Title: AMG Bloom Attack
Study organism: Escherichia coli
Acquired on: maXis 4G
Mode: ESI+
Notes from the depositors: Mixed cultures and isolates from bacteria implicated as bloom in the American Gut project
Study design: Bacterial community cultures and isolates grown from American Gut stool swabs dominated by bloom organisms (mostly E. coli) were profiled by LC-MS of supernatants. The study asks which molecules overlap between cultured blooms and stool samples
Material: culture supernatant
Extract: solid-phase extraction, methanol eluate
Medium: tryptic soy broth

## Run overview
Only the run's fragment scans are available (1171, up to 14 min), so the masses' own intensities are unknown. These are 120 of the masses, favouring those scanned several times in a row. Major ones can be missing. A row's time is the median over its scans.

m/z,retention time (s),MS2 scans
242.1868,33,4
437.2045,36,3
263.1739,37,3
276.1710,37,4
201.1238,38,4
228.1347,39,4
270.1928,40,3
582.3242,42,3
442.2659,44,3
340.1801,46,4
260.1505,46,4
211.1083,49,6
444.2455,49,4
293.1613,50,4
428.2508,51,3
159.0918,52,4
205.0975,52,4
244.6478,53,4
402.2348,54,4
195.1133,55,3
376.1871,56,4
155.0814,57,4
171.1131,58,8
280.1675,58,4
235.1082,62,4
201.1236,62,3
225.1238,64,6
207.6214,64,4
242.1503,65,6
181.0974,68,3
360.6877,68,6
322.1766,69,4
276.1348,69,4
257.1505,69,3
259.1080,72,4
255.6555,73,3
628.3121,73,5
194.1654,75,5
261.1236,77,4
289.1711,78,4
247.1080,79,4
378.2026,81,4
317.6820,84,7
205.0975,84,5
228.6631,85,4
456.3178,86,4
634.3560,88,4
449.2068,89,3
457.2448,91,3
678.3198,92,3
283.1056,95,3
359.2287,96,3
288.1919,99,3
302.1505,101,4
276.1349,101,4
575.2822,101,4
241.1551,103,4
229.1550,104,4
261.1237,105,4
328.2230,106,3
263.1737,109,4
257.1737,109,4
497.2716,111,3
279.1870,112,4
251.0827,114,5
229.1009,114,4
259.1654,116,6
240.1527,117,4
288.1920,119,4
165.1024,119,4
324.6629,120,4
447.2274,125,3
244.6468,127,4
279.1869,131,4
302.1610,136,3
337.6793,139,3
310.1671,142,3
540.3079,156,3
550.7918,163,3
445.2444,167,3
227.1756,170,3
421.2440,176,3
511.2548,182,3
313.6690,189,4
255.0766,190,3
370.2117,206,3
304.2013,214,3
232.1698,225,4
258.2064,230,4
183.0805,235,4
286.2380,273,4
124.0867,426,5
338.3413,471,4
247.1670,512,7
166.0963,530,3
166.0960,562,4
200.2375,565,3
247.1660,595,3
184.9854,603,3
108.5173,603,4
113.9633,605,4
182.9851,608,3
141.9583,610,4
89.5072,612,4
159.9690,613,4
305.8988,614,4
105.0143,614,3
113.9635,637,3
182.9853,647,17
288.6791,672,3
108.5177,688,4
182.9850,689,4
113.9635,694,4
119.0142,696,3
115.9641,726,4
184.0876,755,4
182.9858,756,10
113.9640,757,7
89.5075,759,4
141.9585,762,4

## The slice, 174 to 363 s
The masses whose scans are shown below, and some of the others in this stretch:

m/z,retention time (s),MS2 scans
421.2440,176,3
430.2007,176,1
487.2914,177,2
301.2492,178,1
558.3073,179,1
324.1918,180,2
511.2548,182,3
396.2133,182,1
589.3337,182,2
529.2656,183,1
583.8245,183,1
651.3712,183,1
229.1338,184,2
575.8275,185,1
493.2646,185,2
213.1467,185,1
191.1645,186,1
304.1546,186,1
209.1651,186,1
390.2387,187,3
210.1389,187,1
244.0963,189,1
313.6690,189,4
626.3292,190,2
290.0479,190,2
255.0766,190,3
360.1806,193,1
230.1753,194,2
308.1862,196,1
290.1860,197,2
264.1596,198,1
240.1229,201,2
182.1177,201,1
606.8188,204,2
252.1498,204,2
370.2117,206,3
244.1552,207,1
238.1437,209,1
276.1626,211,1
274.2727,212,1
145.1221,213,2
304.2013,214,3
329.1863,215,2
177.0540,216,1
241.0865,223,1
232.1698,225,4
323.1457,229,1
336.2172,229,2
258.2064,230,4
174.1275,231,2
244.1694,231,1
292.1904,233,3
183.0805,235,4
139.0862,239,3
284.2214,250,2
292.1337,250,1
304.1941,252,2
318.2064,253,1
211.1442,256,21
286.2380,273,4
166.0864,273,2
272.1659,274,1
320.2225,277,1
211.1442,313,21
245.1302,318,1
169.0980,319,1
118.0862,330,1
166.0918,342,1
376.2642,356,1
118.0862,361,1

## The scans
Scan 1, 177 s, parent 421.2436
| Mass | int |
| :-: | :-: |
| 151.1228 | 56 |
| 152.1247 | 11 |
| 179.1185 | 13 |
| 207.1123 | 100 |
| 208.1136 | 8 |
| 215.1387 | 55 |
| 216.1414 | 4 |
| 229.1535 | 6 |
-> Likely formula C21H32N4O5 ([M+H]+, ion C21H33N4O5+). Likely class: Carboxylic acids and derivatives.
Peak formulas, by exact mass:
  229.1535 = C11H21N2O3+ (loss of C10H12N2O2)
  215.1387 = C10H19N2O3+
  207.1123 = C11H15N2O2+
  179.1185 = C10H15N2O+
  151.1228 = C9H15N2+

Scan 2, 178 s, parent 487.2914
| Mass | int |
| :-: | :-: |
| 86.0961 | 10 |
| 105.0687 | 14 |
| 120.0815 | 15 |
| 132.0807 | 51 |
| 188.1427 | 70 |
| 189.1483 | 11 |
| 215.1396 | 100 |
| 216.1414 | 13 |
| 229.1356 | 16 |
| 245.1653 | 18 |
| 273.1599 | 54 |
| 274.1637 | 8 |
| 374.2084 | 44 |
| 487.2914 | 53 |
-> Likely formula C26H38N4O5 ([M+H]+, ion C26H39N4O5+).
Peak formulas, by exact mass:
  487.2914 = C26H39N4O5+ precursor
  273.1599 = C16H21N2O2+
  245.1653 = C15H21N2O+
  229.1356 = C14H17N2O+
  215.1396 = C10H19N2O3+
  188.1427 = C13H18N+
  132.0807 = C9H10N+
  120.0815 = C8H10N+
  105.0687 = C8H9+
  86.0961 = C5H12N+

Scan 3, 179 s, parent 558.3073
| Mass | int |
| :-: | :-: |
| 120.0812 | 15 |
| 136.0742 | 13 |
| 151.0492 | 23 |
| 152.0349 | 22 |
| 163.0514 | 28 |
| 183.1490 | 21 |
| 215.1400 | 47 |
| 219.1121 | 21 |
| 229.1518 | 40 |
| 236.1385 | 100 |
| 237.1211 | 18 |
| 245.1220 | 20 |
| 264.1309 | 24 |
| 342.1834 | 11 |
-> Small ions: 120.0812 C8H10N+.

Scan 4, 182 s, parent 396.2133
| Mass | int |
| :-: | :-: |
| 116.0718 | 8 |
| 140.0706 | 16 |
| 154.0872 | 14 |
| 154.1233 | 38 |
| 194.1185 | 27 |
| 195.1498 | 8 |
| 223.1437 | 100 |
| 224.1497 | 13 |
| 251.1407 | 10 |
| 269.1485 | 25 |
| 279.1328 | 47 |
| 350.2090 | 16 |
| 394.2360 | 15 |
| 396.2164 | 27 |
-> Likely formula C19H29N3O6 ([M+H]+, ion C19H30N3O6+). Likely class: Carboxylic acids and derivatives.
Peak formulas, by exact mass:
  396.2164 = C19H30N3O6+ precursor
  350.2090 = C18H28N3O4+ (loss of CH2O2)
  279.1328 = C14H19N2O4+ (loss of C5H11NO2)
  269.1485 = C13H21N2O4+ (loss of C6H9NO2)
  223.1437 = C12H19N2O2+ (loss of C7H11NO4)
  195.1498 = C11H19N2O+
  194.1185 = C11H16NO2+
  154.1233 = C9H16NO+
  154.0872 = C8H12NO2+
  140.0706 = C7H10NO2+
  116.0718 = C5H10NO2+

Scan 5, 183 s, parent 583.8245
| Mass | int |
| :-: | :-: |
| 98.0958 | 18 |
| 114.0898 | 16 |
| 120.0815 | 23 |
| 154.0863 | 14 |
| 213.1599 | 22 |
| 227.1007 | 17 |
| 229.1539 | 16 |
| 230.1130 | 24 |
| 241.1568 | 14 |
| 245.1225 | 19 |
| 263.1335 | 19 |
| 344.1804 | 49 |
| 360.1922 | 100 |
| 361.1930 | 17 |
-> Small ions: 120.0815 C8H10N+, 98.0958 C6H12N+. Commonly read as 120.0815 (phenylalanine immonium), though other structures fit.

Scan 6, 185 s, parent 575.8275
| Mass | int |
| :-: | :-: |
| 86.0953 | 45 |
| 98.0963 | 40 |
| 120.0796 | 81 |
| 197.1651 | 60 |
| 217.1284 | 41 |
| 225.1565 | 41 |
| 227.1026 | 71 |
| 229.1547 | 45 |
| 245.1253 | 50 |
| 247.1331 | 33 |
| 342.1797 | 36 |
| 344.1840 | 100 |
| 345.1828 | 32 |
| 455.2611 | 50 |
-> Small ions: 98.0963 C6H12N+, 86.0953 C5H12N+. Commonly read as 86.0953 (leucine or isoleucine immonium), though other structures fit.

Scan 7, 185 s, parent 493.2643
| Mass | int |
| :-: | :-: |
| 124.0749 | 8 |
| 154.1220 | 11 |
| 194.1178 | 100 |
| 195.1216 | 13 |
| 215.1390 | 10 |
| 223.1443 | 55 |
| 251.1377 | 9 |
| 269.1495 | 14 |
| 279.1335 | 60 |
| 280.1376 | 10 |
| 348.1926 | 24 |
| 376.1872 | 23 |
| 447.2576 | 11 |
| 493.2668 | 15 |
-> Likely formula C24H36N4O7 ([M+H]+, ion C24H37N4O7+).
Peak formulas, by exact mass:
  493.2668 = C24H37N4O7+ precursor
  447.2576 = C23H35N4O5+ (loss of CH2O2)
  376.1872 = C19H26N3O5+ (loss of C5H11NO2)
  279.1335 = C14H19N2O4+
  269.1495 = C13H21N2O4+
  223.1443 = C12H19N2O2+
  215.1390 = C10H19N2O3+
  194.1178 = C11H16NO2+
  154.1220 = C9H16NO+
  124.0749 = C7H10NO+

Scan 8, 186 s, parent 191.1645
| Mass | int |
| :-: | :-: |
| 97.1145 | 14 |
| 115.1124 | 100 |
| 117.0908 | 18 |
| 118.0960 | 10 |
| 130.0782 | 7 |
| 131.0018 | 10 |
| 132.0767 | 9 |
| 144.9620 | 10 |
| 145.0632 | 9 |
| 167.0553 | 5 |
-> Ion formula probably C10H23O3+.
Chance of each structure for C10H22O3 [M+H]+:
  11% 1-(1-butoxypropan-2-yloxy)propan-2-ol, CCCCOCC(C)OCC(C)O
  89% none of these
Peak formulas, by exact mass:
  117.0908 = C6H13O2+ (loss of C4H10O)
  115.1124 = C7H15O+ (loss of C3H8O2)

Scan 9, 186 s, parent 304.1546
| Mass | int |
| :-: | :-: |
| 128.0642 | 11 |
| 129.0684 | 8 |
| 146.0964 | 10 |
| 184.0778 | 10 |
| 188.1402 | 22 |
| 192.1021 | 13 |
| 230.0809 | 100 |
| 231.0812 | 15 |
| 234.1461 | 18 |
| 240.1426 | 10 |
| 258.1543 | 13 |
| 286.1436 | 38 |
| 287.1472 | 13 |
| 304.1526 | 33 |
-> Likely formula C17H21NO4 ([M+H]+, ion C17H22NO4+).
Peak formulas, by exact mass:
  304.1526 = C17H22NO4+ precursor
  286.1436 = C17H20NO3+ (loss of H2O)
  230.0809 = C13H12NO3+ (loss of C4H10O)
  192.1021 = C11H14NO2+ (loss of C6H8O2)
  146.0964 = C10H12N+ (loss of C7H10O4)
  129.0684 = C10H9+ (loss of C7H13NO4)

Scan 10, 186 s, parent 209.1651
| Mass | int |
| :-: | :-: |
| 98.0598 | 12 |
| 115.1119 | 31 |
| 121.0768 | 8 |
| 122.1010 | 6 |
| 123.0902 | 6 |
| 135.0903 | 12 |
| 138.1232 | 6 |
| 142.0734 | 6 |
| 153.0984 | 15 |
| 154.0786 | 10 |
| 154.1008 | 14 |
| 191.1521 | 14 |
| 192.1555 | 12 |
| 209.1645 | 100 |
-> Ion formula probably C12H21N2O+.

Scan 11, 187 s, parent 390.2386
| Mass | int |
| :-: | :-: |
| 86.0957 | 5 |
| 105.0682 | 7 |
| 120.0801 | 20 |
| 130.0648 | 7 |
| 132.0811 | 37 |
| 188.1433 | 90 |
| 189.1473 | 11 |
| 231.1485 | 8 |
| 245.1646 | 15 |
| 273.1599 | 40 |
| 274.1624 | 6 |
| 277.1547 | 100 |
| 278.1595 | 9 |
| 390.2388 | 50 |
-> Ion formula probably C21H32N3O4+.
Peak formulas, by exact mass:
  390.2388 = C21H32N3O4+ precursor
  277.1547 = C15H21N2O3+ (loss of C6H11NO)
  273.1599 = C16H21N2O2+ (loss of C5H11NO2)
  245.1646 = C15H21N2O+ (loss of C6H11NO3)
  231.1485 = C14H19N2O+ (loss of C7H13NO3)
  188.1433 = C13H18N+
  132.0811 = C9H10N+
  130.0648 = C9H8N+
  120.0801 = C8H10N+
  105.0682 = C8H9+
  86.0957 = C5H12N+

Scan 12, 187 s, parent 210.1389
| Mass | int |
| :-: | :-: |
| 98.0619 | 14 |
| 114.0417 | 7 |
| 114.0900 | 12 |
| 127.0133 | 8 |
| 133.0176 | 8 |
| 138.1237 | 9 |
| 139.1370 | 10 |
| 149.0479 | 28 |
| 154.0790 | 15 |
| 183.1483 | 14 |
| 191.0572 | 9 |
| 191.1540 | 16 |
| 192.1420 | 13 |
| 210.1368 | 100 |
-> No annotation.

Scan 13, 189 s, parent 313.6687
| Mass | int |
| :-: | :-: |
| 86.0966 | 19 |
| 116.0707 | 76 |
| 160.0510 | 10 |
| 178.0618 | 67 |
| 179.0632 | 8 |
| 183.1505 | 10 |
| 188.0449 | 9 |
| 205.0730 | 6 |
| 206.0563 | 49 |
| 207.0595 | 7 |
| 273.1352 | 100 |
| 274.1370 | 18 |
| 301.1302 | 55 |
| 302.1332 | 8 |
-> Small ions: 86.0966 C5H12N+. Commonly read as 86.0966 (leucine or isoleucine immonium), though other structures fit.

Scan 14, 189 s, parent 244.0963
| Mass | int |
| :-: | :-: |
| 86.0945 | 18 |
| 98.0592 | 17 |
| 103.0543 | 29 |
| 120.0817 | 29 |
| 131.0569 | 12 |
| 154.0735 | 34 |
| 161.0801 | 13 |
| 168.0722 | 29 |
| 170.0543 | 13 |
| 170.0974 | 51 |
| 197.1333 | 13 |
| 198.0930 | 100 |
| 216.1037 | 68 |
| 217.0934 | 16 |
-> Ion formula probably C14H14NO3+.
Peak formulas, by exact mass:
  216.1037 = C13H14NO2+ (loss of CO)
  198.0930 = C13H12NO+ (loss of CH2O2)
  170.0974 = C12H12N+ (loss of C2H2O3)
  120.0817 = C8H10N+ (loss of C6H4O3)
  103.0543 = C8H7+ (loss of C6H7NO3)
  98.0592 = C5H8NO+ (loss of C9H6O2)

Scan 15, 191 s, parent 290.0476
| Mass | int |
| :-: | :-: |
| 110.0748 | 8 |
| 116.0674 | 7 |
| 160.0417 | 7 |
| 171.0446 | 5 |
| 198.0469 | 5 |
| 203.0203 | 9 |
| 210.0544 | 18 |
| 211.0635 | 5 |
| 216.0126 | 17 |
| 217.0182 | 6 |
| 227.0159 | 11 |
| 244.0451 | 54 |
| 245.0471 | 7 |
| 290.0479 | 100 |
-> Likely formula C14H11NO4S ([M+H]+, ion C14H12NO4S+). A better scan would help confirm this.
Peak formulas, by exact mass:
  290.0479 = C14H12NO4S+ precursor
  244.0451 = C13H10NO2S+ (loss of CH2O2)
  227.0159 = C13H7O2S+ (loss of CH5NO2)
  216.0126 = C11H6NO2S+ (loss of C3H6O2)
  210.0544 = C13H8NO2+ (loss of CH4O2S)
  171.0446 = C11H7O2+ (loss of C3H5NO2S)

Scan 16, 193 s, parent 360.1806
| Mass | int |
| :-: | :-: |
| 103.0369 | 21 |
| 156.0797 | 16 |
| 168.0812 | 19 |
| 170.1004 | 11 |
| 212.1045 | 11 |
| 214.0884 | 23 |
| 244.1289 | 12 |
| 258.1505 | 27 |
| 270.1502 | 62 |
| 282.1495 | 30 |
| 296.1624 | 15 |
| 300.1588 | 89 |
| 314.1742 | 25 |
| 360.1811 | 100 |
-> Likely formula C20H25NO5 ([M+H]+, ion C20H26NO5+).
Peak formulas, by exact mass:
  360.1811 = C20H26NO5+ precursor
  314.1742 = C19H24NO3+ (loss of CH2O2)
  300.1588 = C18H22NO3+ (loss of C2H4O2)
  282.1495 = C18H20NO2+ (loss of C2H6O3)
  270.1502 = C17H20NO2+ (loss of C3H6O3)
  258.1505 = C16H20NO2+ (loss of C4H6O3)
  214.0884 = C13H12NO2+ (loss of C7H14O3)
  168.0812 = C12H10N+ (loss of C8H16O5)
  156.0797 = C11H10N+

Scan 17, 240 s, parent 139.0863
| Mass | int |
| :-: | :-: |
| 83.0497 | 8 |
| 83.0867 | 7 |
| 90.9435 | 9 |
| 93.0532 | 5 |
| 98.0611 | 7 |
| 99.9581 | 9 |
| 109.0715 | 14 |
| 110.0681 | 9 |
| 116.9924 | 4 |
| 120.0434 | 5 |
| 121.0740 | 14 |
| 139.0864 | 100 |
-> The ion is C7H11N2O+. A better scan would help confirm this.

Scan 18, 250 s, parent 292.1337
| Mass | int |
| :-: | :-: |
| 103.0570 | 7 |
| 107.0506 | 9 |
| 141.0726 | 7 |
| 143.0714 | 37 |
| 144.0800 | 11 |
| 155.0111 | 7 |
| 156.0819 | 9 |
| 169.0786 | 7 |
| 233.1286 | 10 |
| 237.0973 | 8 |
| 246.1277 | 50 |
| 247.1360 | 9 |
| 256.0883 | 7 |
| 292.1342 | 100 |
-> Ion formula probably C19H18NO2+.
Chance of each structure for C19H17NO2 [M+H]+:
  5% 2-(naphthalen-1-ylamino)-3-phenylpropanoic acid, O=C(O)C(Cc1ccccc1)Nc1cccc2ccccc12
  5% 2-(naphthalen-2-ylamino)-3-phenylpropanoic acid, O=C(O)C(Cc1ccccc1)Nc1ccc2ccccc2c1
  90% none of these
Peak formulas, by exact mass:
  292.1342 = C19H18NO2+ precursor
  246.1277 = C18H16N+ (loss of CH2O2)
  156.0819 = C11H10N+ (loss of C8H8O2)
  144.0800 = C10H10N+ (loss of C9H8O2)
  107.0506 = C7H7O+ (loss of C12H11NO)

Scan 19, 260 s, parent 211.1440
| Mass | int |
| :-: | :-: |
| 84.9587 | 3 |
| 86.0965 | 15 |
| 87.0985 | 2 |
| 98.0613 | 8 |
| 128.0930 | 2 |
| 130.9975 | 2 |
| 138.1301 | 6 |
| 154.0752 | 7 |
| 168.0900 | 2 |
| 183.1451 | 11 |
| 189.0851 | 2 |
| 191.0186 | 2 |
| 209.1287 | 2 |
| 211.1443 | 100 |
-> Ion formula probably C11H19N2O2+.

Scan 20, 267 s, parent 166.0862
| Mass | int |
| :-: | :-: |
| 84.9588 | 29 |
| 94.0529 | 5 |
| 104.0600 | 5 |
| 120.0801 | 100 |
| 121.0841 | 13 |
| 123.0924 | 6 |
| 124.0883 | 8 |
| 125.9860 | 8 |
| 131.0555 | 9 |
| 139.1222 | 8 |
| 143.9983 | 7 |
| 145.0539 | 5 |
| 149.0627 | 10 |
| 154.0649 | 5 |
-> Likely formula C9H11NO2 ([M+H]+, ion C9H12NO2+). A better scan would help confirm this.
Chance of each structure for C9H11NO2 [M+H]+:
  26% Phenylalanine, NC(Cc1ccccc1)C(=O)O
  74% none of these
Peak formulas, by exact mass:
  120.0801 = C8H10N+ (loss of CH2O2)

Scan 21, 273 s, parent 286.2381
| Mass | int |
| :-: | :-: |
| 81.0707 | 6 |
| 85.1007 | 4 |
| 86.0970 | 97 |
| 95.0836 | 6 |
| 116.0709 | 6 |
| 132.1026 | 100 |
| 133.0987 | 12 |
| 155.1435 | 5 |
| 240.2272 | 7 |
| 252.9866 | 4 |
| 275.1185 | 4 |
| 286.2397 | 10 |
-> Tentatively 2-(decanoylamino)hexanoic acid, CCCCCCCCCC(=O)NC(CCCC)C(=O)O or a related isomer (C16H31NO3, [M+H]+). Likely class: Carboxylic acids and derivatives.
Peak formulas, by exact mass:
  286.2397 = C16H32NO3+ precursor
  155.1435 = C10H19O+ (loss of C6H13NO2)
  132.1026 = C6H14NO2+ (loss of C10H18O)
  116.0709 = C5H10NO2+ (loss of C11H22O)
  86.0970 = C5H12N+
  85.1007 = C6H13+
  81.0707 = C6H9+

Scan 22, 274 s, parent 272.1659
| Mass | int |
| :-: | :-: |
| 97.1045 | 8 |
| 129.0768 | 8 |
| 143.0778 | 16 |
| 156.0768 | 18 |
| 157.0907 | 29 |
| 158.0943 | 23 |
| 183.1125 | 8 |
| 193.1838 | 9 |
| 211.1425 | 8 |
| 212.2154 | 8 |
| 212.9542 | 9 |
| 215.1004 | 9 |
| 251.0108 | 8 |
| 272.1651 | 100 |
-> The ion is C17H22NO2+. A better scan would help confirm this.

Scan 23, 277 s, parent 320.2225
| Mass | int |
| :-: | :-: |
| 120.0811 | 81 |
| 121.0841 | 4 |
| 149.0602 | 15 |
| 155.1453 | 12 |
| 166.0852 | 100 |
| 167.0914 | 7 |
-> [M+H]+ of C19H29NO3; probably Phe-C10:0, CCCCCCCCCC(=O)NC(Cc1ccccc1)C(=O)O or a near isomer. Likely class: Carboxylic acids and derivatives. A better scan would help confirm this.
Chance of each structure for C19H29NO3 [M+H]+:
  30% Phe-C10:0, CCCCCCCCCC(=O)NC(Cc1ccccc1)C(=O)O
  5% 2-(3,7-dimethyloctanoylamino)-3-phenylpropanoic acid, CC(C)CCCC(C)CC(=O)NC(Cc1ccccc1)C(=O)O
  65% none of these
Peak formulas, by exact mass:
  166.0852 = C9H12NO2+ (loss of C10H18O)
  149.0602 = C9H9O2+ (loss of C10H21NO)
  120.0811 = C8H10N+

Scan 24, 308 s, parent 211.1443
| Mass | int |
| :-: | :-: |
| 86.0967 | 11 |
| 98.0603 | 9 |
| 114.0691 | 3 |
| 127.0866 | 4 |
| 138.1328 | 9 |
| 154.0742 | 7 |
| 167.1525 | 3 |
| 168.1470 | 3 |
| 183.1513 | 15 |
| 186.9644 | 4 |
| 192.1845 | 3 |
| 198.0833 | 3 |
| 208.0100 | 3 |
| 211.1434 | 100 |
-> Ion formula probably C11H19N2O2+.

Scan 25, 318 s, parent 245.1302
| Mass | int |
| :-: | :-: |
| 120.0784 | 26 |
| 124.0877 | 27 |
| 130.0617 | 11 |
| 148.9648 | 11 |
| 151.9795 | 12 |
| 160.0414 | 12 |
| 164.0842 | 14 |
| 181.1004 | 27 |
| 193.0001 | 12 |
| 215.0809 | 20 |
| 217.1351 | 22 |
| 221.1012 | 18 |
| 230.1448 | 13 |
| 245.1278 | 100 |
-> Ion formula probably C14H17N2O2+. A better scan would help confirm this.

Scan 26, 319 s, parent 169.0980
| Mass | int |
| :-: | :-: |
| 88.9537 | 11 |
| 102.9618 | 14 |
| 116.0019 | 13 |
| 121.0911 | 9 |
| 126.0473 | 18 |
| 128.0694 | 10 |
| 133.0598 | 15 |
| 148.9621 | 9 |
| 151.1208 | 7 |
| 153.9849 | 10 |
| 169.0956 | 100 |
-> Ion formula probably C8H13N2O2+. A better scan would help confirm this.

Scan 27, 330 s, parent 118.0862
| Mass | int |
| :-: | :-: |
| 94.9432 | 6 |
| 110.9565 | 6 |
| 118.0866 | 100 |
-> Ion formula probably C5H12NO2+. A better scan would help confirm this.

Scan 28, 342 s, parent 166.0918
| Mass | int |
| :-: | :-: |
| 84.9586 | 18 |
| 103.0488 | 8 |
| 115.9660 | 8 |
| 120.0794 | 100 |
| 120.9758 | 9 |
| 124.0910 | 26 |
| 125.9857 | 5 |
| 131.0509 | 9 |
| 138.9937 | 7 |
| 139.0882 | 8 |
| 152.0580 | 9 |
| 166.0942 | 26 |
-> No confident match or formula.

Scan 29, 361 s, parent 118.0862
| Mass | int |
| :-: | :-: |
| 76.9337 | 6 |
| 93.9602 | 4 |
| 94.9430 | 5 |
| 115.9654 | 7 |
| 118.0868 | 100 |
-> Ion formula probably C5H12NO2+.

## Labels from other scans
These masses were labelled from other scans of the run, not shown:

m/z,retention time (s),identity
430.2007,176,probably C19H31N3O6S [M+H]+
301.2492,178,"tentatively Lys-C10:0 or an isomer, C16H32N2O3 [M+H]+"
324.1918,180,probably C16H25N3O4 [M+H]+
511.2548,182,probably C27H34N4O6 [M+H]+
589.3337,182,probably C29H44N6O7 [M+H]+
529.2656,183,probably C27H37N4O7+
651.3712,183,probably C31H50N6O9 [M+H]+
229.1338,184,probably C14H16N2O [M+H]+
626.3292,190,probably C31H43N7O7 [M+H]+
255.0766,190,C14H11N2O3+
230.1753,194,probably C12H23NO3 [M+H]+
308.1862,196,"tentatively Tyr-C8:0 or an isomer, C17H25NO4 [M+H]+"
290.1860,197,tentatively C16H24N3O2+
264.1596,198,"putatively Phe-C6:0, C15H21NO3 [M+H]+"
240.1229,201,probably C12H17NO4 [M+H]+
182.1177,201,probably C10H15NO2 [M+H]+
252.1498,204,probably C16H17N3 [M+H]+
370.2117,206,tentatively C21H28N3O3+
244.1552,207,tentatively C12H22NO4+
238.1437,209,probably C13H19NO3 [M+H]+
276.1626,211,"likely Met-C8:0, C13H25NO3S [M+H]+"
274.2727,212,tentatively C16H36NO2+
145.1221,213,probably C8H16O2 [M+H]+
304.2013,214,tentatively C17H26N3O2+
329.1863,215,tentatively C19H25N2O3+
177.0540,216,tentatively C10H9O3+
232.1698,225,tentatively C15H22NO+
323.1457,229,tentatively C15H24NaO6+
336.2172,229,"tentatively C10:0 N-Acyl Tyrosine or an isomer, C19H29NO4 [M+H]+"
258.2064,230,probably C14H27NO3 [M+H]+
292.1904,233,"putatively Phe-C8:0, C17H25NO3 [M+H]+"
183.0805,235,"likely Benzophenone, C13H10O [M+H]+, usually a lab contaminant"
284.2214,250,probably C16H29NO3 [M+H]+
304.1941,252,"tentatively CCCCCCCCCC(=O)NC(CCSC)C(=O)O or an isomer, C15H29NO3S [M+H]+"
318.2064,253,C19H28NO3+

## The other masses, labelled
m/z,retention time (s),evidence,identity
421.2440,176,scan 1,probably C21H32N4O5 [M+H]+
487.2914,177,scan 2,probably C26H38N4O5 [M+H]+
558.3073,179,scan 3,unassigned
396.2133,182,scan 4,probably C19H29N3O6 [M+H]+
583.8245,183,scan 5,unassigned
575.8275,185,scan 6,unassigned
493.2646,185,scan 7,probably C24H36N4O7 [M+H]+
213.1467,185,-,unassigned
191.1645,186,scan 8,tentatively C10H23O3+
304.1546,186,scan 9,probably C17H21NO4 [M+H]+
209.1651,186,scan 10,tentatively C12H21N2O+
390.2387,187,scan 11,tentatively C21H32N3O4+
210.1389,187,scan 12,unassigned
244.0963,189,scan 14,tentatively C14H14NO3+
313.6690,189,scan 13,unassigned
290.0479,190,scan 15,probably C14H11NO4S [M+H]+
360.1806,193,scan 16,probably C20H25NO5 [M+H]+
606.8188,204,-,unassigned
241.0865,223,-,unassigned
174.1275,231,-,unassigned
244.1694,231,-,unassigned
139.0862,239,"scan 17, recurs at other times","probably C7H11N2O+ (perhaps background, or a peak's tail)"
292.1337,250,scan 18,tentatively C19H18NO2+
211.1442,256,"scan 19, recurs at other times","tentatively C11H19N2O2+ (perhaps background, or a peak's tail)"
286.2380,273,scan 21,"tentatively 2-(decanoylamino)hexanoic acid or an isomer, C16H31NO3 [M+H]+"
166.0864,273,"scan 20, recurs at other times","probably C9H11NO2 [M+H]+ (perhaps background, or a peak's tail)"
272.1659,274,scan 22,probably C17H22NO2+
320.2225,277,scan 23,"likely Phe-C10:0 or an isomer, C19H29NO3 [M+H]+"
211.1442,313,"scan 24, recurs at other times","tentatively C11H19N2O2+ (perhaps background, or a peak's tail)"
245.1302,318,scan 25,tentatively C14H17N2O2+
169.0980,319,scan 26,tentatively C8H13N2O2+
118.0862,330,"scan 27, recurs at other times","tentatively C5H12NO2+ (perhaps background, or a peak's tail)"
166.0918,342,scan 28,unassigned
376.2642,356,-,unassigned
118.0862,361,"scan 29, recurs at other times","tentatively C5H12NO2+ (perhaps background, or a peak's tail)"